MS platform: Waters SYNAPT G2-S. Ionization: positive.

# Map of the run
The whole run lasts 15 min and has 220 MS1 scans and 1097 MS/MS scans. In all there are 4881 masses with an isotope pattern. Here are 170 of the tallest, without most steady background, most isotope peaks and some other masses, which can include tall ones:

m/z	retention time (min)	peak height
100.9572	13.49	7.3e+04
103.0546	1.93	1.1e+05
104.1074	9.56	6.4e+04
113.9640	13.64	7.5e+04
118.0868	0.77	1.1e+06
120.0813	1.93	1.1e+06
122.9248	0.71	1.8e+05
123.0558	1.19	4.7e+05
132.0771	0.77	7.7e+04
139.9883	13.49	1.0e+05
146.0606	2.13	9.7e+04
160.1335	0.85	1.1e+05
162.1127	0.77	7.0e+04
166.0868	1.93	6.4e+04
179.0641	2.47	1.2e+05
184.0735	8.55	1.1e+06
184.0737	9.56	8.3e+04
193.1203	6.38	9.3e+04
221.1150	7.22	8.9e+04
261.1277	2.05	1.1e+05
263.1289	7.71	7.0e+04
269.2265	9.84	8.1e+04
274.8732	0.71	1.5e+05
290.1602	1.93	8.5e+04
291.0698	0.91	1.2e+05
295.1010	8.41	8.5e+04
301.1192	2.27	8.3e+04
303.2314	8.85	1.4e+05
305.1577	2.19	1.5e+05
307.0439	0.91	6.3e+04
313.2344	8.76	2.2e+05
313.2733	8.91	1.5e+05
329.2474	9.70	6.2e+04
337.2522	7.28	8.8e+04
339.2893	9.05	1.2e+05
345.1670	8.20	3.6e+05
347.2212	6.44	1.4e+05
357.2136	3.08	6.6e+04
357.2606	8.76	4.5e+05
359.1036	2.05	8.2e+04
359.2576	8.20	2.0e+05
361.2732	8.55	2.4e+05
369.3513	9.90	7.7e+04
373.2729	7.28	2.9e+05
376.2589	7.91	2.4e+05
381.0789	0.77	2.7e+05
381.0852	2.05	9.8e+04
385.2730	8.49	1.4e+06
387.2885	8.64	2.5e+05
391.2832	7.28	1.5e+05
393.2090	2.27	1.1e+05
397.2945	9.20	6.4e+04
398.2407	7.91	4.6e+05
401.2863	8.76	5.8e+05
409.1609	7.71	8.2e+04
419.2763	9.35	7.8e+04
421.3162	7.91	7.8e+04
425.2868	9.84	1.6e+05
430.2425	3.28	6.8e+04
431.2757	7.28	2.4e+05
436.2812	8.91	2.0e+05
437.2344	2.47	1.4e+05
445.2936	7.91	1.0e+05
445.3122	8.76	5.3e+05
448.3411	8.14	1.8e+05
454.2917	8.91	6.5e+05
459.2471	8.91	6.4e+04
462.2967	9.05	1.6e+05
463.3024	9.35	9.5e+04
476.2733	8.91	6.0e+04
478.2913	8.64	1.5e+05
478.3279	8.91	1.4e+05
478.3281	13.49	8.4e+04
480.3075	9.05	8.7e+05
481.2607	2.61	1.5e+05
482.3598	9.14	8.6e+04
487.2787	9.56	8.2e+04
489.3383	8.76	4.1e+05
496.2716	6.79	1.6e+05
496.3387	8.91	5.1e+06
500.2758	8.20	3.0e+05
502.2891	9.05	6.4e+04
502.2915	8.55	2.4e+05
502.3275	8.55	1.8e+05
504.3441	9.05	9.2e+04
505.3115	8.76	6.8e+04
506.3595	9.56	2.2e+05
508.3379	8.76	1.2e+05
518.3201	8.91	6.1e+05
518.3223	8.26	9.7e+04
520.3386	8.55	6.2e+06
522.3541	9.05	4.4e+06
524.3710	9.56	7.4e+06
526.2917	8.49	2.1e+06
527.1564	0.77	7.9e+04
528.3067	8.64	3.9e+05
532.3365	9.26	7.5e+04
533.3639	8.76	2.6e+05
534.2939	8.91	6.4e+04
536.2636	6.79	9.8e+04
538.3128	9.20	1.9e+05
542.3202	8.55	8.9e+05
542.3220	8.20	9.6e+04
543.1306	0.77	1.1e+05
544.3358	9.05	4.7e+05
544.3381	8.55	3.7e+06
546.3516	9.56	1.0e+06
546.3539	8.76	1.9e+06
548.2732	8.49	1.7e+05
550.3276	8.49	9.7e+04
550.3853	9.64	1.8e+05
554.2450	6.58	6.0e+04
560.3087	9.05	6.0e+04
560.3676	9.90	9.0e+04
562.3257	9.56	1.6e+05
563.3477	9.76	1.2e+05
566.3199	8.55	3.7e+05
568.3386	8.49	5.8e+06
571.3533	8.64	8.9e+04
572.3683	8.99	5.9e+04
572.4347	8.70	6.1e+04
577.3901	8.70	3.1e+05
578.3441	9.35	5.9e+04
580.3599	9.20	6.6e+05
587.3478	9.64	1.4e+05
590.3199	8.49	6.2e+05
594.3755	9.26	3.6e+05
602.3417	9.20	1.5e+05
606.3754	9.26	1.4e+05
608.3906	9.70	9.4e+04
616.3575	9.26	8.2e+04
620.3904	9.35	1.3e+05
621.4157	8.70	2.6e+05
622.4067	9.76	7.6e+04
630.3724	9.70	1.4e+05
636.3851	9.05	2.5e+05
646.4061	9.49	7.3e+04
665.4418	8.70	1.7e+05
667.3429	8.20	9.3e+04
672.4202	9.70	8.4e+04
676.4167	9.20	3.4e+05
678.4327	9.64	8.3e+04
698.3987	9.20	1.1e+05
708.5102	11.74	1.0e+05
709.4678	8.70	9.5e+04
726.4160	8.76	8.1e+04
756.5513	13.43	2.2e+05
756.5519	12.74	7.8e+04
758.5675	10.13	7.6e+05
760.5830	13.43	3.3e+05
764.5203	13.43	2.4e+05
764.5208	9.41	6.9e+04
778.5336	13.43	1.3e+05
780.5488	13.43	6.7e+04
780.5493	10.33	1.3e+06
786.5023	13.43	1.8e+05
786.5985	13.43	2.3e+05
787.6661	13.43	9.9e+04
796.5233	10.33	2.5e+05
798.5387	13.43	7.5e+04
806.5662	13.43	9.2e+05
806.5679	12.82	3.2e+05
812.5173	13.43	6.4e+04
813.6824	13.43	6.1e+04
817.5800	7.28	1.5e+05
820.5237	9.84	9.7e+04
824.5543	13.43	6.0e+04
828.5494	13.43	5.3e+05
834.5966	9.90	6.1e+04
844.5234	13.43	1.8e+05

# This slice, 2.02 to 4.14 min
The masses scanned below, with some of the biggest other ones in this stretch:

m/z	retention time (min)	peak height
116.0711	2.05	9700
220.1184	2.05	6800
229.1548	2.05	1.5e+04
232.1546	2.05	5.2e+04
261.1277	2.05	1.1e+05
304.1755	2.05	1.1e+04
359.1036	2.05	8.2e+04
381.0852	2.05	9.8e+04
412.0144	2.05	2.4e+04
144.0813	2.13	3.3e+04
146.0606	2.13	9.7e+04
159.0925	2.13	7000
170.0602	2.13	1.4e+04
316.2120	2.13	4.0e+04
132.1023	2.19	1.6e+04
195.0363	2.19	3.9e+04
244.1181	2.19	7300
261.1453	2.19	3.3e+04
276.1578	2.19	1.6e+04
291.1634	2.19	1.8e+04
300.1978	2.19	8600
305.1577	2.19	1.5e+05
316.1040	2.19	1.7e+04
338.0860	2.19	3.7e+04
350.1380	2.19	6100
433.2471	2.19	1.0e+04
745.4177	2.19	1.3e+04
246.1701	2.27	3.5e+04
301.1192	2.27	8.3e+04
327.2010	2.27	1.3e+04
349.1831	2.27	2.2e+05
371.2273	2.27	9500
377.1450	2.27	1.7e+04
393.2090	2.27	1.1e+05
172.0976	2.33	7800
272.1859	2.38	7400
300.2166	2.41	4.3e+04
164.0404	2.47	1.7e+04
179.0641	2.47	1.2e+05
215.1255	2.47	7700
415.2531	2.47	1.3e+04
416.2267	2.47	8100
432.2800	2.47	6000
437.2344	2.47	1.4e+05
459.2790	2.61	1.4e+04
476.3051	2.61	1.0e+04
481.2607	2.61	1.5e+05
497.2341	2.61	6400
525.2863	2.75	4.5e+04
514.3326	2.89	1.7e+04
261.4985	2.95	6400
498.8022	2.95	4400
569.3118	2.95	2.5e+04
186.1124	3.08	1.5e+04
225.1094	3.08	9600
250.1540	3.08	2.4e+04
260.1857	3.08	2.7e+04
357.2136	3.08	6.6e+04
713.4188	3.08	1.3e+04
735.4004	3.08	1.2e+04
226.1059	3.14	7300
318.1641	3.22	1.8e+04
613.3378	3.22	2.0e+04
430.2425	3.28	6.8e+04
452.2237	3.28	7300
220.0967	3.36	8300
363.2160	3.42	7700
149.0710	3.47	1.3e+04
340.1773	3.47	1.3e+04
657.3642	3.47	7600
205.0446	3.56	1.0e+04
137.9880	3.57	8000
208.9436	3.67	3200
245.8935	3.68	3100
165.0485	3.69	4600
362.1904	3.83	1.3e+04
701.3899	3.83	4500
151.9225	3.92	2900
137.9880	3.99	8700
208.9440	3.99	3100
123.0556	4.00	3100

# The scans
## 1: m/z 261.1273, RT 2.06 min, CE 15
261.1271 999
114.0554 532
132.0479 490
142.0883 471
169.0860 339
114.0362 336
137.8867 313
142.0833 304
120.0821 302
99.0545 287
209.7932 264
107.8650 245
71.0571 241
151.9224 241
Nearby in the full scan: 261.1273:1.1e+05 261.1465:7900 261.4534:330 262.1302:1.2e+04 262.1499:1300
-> Best ion formula, uncertain: C11H21N2O3S+. May be an in-source fragment.

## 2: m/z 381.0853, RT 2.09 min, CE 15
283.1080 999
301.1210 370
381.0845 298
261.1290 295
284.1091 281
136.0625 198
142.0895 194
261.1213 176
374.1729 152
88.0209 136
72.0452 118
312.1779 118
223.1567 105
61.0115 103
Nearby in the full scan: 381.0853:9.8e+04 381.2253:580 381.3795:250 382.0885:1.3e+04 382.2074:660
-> Likely formula C11H23N2O7PS ([M+Na]+, ion C11H23N2NaO7PS+).

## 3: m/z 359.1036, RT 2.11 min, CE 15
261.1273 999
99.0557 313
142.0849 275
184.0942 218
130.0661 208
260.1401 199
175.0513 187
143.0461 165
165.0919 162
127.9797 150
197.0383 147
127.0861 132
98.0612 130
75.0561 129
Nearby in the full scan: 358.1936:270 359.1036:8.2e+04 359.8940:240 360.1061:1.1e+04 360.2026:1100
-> Appears at about the same time as scan 2, and together they fit one molecule, C11H23N2O7PS, as [M+Na]+ there and [M+H]+ here. The ion is then C11H24N2O7PS+.
Candidates for C11H23N2O7PS [M+H]+, with the chance of each: 0.47 Phosphopantetheine, CC(C)(COP(=O)(O)O)C(O)C(=O)NCCC(=O)NCCS | 0.53 something else
Fragment ions: 261.1273 C11H21N2O3S+ (H3PO4 lost) | 197.0383 C8H9N2O2S+ | 175.0513 C9H7N2O2+ | 165.0919 C10H13O2+ | 143.0461 C5H7N2O3+ | 130.0661 C9H8N+ | 127.9797 C4H2NO2S+ | 127.0861 C6H11N2O+ | 99.0557 C4H7N2O+ | 98.0612 C5H8NO+ | 75.0561 C2H7N2O+

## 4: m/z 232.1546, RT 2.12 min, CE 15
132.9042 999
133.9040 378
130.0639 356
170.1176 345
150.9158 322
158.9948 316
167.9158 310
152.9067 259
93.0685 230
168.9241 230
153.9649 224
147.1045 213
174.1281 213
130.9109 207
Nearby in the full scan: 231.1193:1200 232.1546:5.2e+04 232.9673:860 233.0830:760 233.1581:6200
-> Composition C11H22NO4+; not identified further. This scan alone may not settle the call. Some main peaks are unassigned, so the spectrum may be mixed.

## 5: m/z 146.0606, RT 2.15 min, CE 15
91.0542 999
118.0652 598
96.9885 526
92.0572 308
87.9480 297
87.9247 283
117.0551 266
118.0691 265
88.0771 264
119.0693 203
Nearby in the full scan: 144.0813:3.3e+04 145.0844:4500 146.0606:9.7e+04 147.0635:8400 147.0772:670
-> Precursor loses CO to 118.0652. Formula: undetermined. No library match.

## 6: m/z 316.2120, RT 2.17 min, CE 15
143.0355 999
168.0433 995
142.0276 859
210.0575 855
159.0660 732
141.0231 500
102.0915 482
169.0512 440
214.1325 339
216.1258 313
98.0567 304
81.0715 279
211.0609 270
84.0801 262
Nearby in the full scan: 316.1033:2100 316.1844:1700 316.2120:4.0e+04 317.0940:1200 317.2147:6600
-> Best ion formula, uncertain: C16H30NO5+. This scan alone may not settle the call.

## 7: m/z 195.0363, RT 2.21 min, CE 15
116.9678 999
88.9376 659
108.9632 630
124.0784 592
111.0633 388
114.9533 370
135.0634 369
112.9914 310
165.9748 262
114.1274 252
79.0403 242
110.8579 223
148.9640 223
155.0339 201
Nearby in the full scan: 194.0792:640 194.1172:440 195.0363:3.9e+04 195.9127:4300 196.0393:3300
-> Likely inorganic or metal-containing ion. This scan alone may not settle the call.

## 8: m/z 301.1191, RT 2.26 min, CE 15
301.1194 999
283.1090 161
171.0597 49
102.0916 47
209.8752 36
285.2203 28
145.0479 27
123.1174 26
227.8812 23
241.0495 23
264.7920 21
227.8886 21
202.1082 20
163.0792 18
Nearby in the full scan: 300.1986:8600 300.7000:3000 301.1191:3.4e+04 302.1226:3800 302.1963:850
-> Precursor loses H2O to 283.1090. Formula: undetermined. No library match.

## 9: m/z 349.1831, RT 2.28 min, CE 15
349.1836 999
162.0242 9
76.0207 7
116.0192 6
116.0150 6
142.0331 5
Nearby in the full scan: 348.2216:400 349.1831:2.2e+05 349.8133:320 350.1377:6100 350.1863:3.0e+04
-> Best ion formula, uncertain: C14H30NaO8+. This ion alone may not settle the call.

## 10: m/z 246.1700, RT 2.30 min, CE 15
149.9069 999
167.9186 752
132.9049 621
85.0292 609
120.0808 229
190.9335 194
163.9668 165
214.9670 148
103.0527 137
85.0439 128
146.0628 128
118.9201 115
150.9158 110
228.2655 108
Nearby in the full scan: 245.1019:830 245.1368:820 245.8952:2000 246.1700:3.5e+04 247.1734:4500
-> Best ion formula, uncertain: C12H24NO4+. This scan alone may not settle the call. Some main peaks are unassigned, so the spectrum may be mixed.

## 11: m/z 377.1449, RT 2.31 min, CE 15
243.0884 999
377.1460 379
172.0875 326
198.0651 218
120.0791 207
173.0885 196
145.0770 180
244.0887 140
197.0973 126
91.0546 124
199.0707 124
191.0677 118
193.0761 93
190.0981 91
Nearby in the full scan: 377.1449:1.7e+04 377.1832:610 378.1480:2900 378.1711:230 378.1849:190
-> [M+H]+ of C17H20N4O6, probably Riboflavin, Cc1cc2nc3c(=O)[nH]c(=O)nc-3n(CC(O)C(O)C(O)CO)c2cc1C.
Candidates for C17H20N4O6 [M+H]+, with the chance of each: 0.73 Riboflavin, Cc1cc2nc3c(=O)[nH]c(=O)nc-3n(CC(O)C(O)C(O)CO)c2cc1C | 0.05 Cc1cc2nc3[nH]c(=O)n(CC(O)C(O)C(O)CO)c(=O)c3nc2cc1C | 0.05 Cc1cc2nc(-c3nnco3)c(=O)n(CC(O)C(O)C(O)CO)c2cc1C | 0.03 Cc1cc2nc3c(=O)[nH]c(=O)[nH]c3nc2cc1CCC(O)C(O)C(O)CO | 0.14 something else
Fragment ions: 377.1460 precursor | 244.0887 C16H10N3+ | 243.0884 C12H11N4O2+ | 197.0973 C14H13O+ | 193.0761 C13H9N2+ | 191.0677 C6H11N2O5+ | 190.0981 C10H12N3O+ | 172.0875 C10H10N3+ | 145.0770 C9H9N2+ | 91.0546 C7H7+

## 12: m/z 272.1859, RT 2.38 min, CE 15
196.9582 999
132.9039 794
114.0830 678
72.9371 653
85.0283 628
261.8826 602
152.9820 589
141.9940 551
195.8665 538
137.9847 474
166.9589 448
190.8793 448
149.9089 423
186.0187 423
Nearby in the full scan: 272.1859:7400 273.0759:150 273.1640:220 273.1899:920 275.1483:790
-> Best ion formula, uncertain: C14H26NO4+. This scan alone may not settle the call. Some main peaks are unassigned, so the spectrum may be mixed.

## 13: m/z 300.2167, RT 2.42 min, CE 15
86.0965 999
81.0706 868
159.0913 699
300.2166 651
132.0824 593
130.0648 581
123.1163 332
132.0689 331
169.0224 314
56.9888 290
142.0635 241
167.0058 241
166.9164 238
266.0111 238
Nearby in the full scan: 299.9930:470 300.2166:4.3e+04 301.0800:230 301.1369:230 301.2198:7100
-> Best ion formula, uncertain: C16H30NO4+. This scan alone may not settle the call. Some main peaks are unassigned, so the spectrum may be mixed.

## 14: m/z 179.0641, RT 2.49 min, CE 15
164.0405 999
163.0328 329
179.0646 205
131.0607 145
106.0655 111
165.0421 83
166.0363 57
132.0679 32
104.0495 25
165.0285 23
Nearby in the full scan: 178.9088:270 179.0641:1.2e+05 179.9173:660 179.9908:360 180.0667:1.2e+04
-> Best ion formula, uncertain: C9H11N2S+.
Candidates for C9H10N2S [M+H]+, with the chance of each: 0.10 6-methyl-2-methylsulfanyl-1H-benzimidazole, CSc1nc2ccc(C)cc2[nH]1 | 0.90 something else
Fragment ions: 179.0646 precursor | 164.0405 C8H8N2S+• | 163.0328 C8H7N2S+ (CH4 lost) | 131.0607 C8H7N2+ (CH4S lost) | 106.0655 C7H8N+ (C2H3NS lost)

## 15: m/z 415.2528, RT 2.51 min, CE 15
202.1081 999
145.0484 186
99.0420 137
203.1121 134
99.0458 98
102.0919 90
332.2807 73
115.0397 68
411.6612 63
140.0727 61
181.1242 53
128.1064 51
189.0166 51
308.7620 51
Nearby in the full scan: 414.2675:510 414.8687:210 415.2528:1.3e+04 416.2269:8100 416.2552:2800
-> Composition C18H39O10+; not identified further. This scan alone may not settle the call. Some main peaks are unassigned, so the spectrum may be mixed.

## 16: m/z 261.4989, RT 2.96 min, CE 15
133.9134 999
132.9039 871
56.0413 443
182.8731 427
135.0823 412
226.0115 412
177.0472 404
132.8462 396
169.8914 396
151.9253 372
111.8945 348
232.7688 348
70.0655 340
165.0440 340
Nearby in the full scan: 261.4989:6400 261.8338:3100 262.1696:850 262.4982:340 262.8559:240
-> Formula: undetermined. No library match. The spectrum may be mixed.

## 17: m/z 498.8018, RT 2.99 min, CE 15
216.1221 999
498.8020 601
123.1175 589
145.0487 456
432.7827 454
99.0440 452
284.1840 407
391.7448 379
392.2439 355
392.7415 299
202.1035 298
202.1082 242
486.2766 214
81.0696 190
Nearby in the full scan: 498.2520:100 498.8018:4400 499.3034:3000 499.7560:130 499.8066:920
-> Formula: undetermined. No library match. The spectrum may be mixed.

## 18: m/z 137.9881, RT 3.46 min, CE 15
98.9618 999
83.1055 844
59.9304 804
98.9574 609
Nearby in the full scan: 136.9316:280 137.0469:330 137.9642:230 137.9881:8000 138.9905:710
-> Likely inorganic or metal-containing ion. This scan alone may not settle the call.

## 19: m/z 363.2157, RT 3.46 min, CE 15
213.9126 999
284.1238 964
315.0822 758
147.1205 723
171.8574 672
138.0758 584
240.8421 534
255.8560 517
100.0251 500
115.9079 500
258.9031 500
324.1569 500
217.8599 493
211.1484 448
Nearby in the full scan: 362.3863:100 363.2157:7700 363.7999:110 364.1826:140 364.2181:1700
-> Best ion formula, uncertain: C21H31O5+. Some main peaks are unassigned, so the spectrum may be mixed.

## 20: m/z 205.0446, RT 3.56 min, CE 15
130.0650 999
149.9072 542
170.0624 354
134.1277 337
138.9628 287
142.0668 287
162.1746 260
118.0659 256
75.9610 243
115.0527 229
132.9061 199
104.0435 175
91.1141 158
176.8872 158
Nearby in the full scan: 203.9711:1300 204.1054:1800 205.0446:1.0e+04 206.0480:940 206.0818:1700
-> Formula: undetermined. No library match.

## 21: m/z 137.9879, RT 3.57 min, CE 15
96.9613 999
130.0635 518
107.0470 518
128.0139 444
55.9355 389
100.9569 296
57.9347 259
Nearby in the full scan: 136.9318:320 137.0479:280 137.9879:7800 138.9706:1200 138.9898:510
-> Likely inorganic or metal-containing ion. This scan alone may not settle the call.

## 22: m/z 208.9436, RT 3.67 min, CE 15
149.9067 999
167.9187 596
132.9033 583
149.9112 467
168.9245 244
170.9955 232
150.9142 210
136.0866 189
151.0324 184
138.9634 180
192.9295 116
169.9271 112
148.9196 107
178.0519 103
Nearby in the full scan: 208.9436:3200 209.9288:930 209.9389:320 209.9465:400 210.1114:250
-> Likely inorganic or metal-containing ion. This scan alone may not settle the call.

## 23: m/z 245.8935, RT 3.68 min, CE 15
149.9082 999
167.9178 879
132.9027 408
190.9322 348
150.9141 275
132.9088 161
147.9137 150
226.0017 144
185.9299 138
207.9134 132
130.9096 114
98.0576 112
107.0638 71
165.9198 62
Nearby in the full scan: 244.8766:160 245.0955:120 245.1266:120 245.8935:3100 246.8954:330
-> Likely inorganic or metal-containing ion.

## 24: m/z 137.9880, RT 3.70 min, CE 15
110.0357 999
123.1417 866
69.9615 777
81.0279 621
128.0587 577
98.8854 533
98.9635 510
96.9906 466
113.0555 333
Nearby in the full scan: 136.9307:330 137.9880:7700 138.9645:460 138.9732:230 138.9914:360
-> Likely inorganic or metal-containing ion. This scan alone may not settle the call.

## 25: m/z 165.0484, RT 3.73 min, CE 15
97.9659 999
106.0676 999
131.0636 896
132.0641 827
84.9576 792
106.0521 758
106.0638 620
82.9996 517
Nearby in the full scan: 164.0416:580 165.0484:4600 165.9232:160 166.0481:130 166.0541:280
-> Best ion formula, uncertain: C8H9N2S+. This scan alone may not settle the call. Some main peaks are unassigned, so the spectrum may be mixed.

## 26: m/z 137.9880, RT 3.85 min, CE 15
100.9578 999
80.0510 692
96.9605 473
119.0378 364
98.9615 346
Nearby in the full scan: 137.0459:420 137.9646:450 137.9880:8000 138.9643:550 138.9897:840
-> Likely inorganic or metal-containing ion. This scan alone may not settle the call.

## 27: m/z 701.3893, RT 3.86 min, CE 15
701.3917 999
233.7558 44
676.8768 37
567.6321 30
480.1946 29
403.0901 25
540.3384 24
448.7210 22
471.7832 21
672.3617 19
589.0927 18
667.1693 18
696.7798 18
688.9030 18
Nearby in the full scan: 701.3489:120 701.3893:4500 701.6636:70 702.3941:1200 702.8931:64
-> Best ion formula, uncertain: C30H62NaO16+. This ion alone may not settle the call.

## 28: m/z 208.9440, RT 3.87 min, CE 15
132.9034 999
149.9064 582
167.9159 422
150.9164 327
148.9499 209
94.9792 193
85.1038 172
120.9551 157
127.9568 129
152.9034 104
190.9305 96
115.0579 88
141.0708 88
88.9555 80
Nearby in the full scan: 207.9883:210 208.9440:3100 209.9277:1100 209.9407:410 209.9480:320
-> Likely inorganic or metal-containing ion.

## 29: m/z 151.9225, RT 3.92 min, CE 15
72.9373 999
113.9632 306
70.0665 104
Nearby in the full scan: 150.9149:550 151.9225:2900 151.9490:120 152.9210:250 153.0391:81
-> Likely inorganic or metal-containing ion. This scan alone may not settle the call.

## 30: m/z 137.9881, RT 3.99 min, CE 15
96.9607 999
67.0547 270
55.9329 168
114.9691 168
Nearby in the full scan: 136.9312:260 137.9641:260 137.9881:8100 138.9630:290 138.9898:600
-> Likely inorganic or metal-containing ion. This scan alone may not settle the call.

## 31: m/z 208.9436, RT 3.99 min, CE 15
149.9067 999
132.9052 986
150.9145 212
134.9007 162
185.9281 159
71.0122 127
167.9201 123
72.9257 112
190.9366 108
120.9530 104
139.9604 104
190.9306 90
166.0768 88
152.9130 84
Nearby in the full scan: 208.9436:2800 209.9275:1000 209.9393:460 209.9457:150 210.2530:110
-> Likely inorganic or metal-containing ion.

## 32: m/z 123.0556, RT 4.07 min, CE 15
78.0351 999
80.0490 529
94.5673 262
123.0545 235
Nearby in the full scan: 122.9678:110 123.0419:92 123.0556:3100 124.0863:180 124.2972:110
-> Composition C6H7N2O+; not identified further. This scan alone may not settle the call.

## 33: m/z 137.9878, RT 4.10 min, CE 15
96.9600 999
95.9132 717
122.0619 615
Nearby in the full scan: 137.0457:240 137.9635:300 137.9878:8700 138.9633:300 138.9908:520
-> Likely inorganic or metal-containing ion. This scan alone may not settle the call.

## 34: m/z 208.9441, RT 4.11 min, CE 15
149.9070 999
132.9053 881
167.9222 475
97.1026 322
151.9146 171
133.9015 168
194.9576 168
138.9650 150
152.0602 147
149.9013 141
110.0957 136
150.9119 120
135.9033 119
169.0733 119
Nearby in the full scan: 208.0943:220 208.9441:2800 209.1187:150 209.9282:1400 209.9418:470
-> Likely inorganic or metal-containing ion. This scan alone may not settle the call.

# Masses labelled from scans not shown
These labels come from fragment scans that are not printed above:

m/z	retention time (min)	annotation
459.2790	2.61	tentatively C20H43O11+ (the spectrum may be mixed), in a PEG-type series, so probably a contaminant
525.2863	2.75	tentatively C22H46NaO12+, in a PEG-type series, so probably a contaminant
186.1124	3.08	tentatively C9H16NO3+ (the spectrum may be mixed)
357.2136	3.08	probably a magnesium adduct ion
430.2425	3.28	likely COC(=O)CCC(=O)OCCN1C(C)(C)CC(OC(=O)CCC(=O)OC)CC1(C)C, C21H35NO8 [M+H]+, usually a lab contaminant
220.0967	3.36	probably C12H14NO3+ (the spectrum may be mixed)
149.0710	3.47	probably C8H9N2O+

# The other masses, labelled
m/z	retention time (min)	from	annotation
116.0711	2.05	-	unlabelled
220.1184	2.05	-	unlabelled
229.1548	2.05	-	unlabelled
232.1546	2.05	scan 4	probably C11H22NO4+ (the spectrum may be mixed)
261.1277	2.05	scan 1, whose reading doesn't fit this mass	unlabelled
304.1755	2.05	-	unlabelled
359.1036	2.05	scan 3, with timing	probably [M+H]+ of the molecule that gives 381.0852 (C11H23N2O7PS)
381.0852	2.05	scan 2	probably C11H23N2O7PS [M+Na]+
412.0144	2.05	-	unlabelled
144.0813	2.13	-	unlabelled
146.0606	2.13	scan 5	unlabelled
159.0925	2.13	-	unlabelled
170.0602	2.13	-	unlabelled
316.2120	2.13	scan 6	tentatively C16H30NO5+
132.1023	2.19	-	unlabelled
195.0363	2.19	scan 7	probably an inorganic or metal-containing ion
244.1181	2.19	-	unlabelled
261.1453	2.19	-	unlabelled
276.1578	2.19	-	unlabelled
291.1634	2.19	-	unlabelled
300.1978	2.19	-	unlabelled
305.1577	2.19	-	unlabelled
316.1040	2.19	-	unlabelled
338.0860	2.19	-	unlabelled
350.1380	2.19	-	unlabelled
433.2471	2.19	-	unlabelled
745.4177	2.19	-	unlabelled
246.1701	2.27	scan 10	tentatively C12H24NO4+ (the spectrum may be mixed)
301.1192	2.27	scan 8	unlabelled
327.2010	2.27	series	probably an ethoxylated polymer, one of a series with steps of C2H4O
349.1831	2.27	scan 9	tentatively C14H30NaO8+
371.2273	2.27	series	probably an ethoxylated polymer, one of a series with steps of C2H4O
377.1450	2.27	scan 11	likely Riboflavin, C17H20N4O6 [M+H]+
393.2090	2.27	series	probably an ethoxylated polymer, one of a series with steps of C2H4O
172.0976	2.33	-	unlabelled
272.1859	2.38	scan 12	tentatively C14H26NO4+ (the spectrum may be mixed)
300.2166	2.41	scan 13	tentatively C16H30NO4+ (the spectrum may be mixed)
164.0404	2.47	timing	probably an in-source fragment of the molecule that gives 179.0641 (tentatively C9H11N2S+)
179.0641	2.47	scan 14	tentatively C9H11N2S+
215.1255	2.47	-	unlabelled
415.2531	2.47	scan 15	probably C18H39O10+ (the spectrum may be mixed), which with 437.2344 and 432.2800 fits [M+H]+ of C18H38O10, in a PEG-type series, so probably a contaminant
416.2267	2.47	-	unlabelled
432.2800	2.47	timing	probably [M+NH4]+ of the molecule that gives 415.2531 (C18H38O10), in a PEG-type series, so probably a contaminant
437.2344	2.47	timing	probably [M+Na]+ of the molecule that gives 415.2531 (C18H38O10), in a PEG-type series, so probably a contaminant
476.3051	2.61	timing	probably [M+NH4]+ of the molecule that gives 459.2790 (tentatively C20H42O11), in a PEG-type series, so probably a contaminant
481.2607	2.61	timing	probably [M+Na]+ of the molecule that gives 459.2790 (tentatively C20H42O11), in a PEG-type series, so probably a contaminant
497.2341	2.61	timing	probably [M+K]+ of the molecule that gives 459.2790 (tentatively C20H42O11), in a PEG-type series, so probably a contaminant
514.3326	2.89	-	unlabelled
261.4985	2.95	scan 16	unlabelled
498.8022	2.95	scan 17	unlabelled
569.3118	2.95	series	probably an ethoxylated polymer, one of a series with steps of C2H4O
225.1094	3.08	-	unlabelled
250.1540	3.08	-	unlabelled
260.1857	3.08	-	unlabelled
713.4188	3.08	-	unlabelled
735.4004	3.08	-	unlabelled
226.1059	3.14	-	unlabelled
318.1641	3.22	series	probably an ethoxylated polymer, one of a series with steps of C2H4O
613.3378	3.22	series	probably an ethoxylated polymer, one of a series with steps of C2H4O
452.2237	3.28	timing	probably [M+Na]+ of the molecule that gives 430.2425 (C21H35NO8), usually a lab contaminant
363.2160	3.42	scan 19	tentatively C21H31O5+ (the spectrum may be mixed)
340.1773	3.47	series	probably an ethoxylated polymer, one of a series with steps of C2H4O
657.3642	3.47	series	probably an ethoxylated polymer, one of a series with steps of C2H4O
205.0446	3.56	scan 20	unlabelled
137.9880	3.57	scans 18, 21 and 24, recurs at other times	probably an inorganic or metal-containing ion (perhaps background, or a peak's tail)
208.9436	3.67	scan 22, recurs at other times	probably an inorganic or metal-containing ion (perhaps background, or a peak's tail)
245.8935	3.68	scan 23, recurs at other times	probably an inorganic or metal-containing ion (perhaps background, or a peak's tail)
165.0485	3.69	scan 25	tentatively C8H9N2S+ (the spectrum may be mixed)
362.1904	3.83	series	probably an ethoxylated polymer, one of a series with steps of C2H4O
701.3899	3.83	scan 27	tentatively C30H62NaO16+, in a PEG-type series, so probably a contaminant
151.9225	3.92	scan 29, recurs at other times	probably an inorganic or metal-containing ion (perhaps background, or a peak's tail)
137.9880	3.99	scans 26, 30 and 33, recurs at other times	probably an inorganic or metal-containing ion (perhaps background, or a peak's tail)
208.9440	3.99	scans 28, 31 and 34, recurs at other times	probably an inorganic or metal-containing ion (perhaps background, or a peak's tail)
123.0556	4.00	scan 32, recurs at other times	probably C6H7N2O+ (perhaps background, or a peak's tail)

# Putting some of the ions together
- At 2.05 min, 2 masses probably come from one molecule, C11H23N2O7PS: 381.0852 [M+Na]+ and 359.1036 [M+H]+.
- At 2.47 min, 3 masses probably come from one molecule, C18H38O10, in a PEG-type series, so probably a contaminant: 415.2531 [M+H]+, 437.2344 [M+Na]+ and 432.2800 [M+NH4]+.
- At 2.61 min, 4 masses probably come from one molecule, C20H42O11, in a PEG-type series, so probably a contaminant: 459.2790 [M+H]+, 481.2607 [M+Na]+, 476.3051 [M+NH4]+ and 497.2341 [M+K]+.
- At 3.28 min, 2 masses probably come from one molecule, likely COC(=O)CCC(=O)OCCN1C(C)(C)CC(OC(=O)CCC(=O)OC)CC1(C)C (C21H35NO8), usually a lab contaminant: 430.2425 [M+H]+ and 452.2237 [M+Na]+.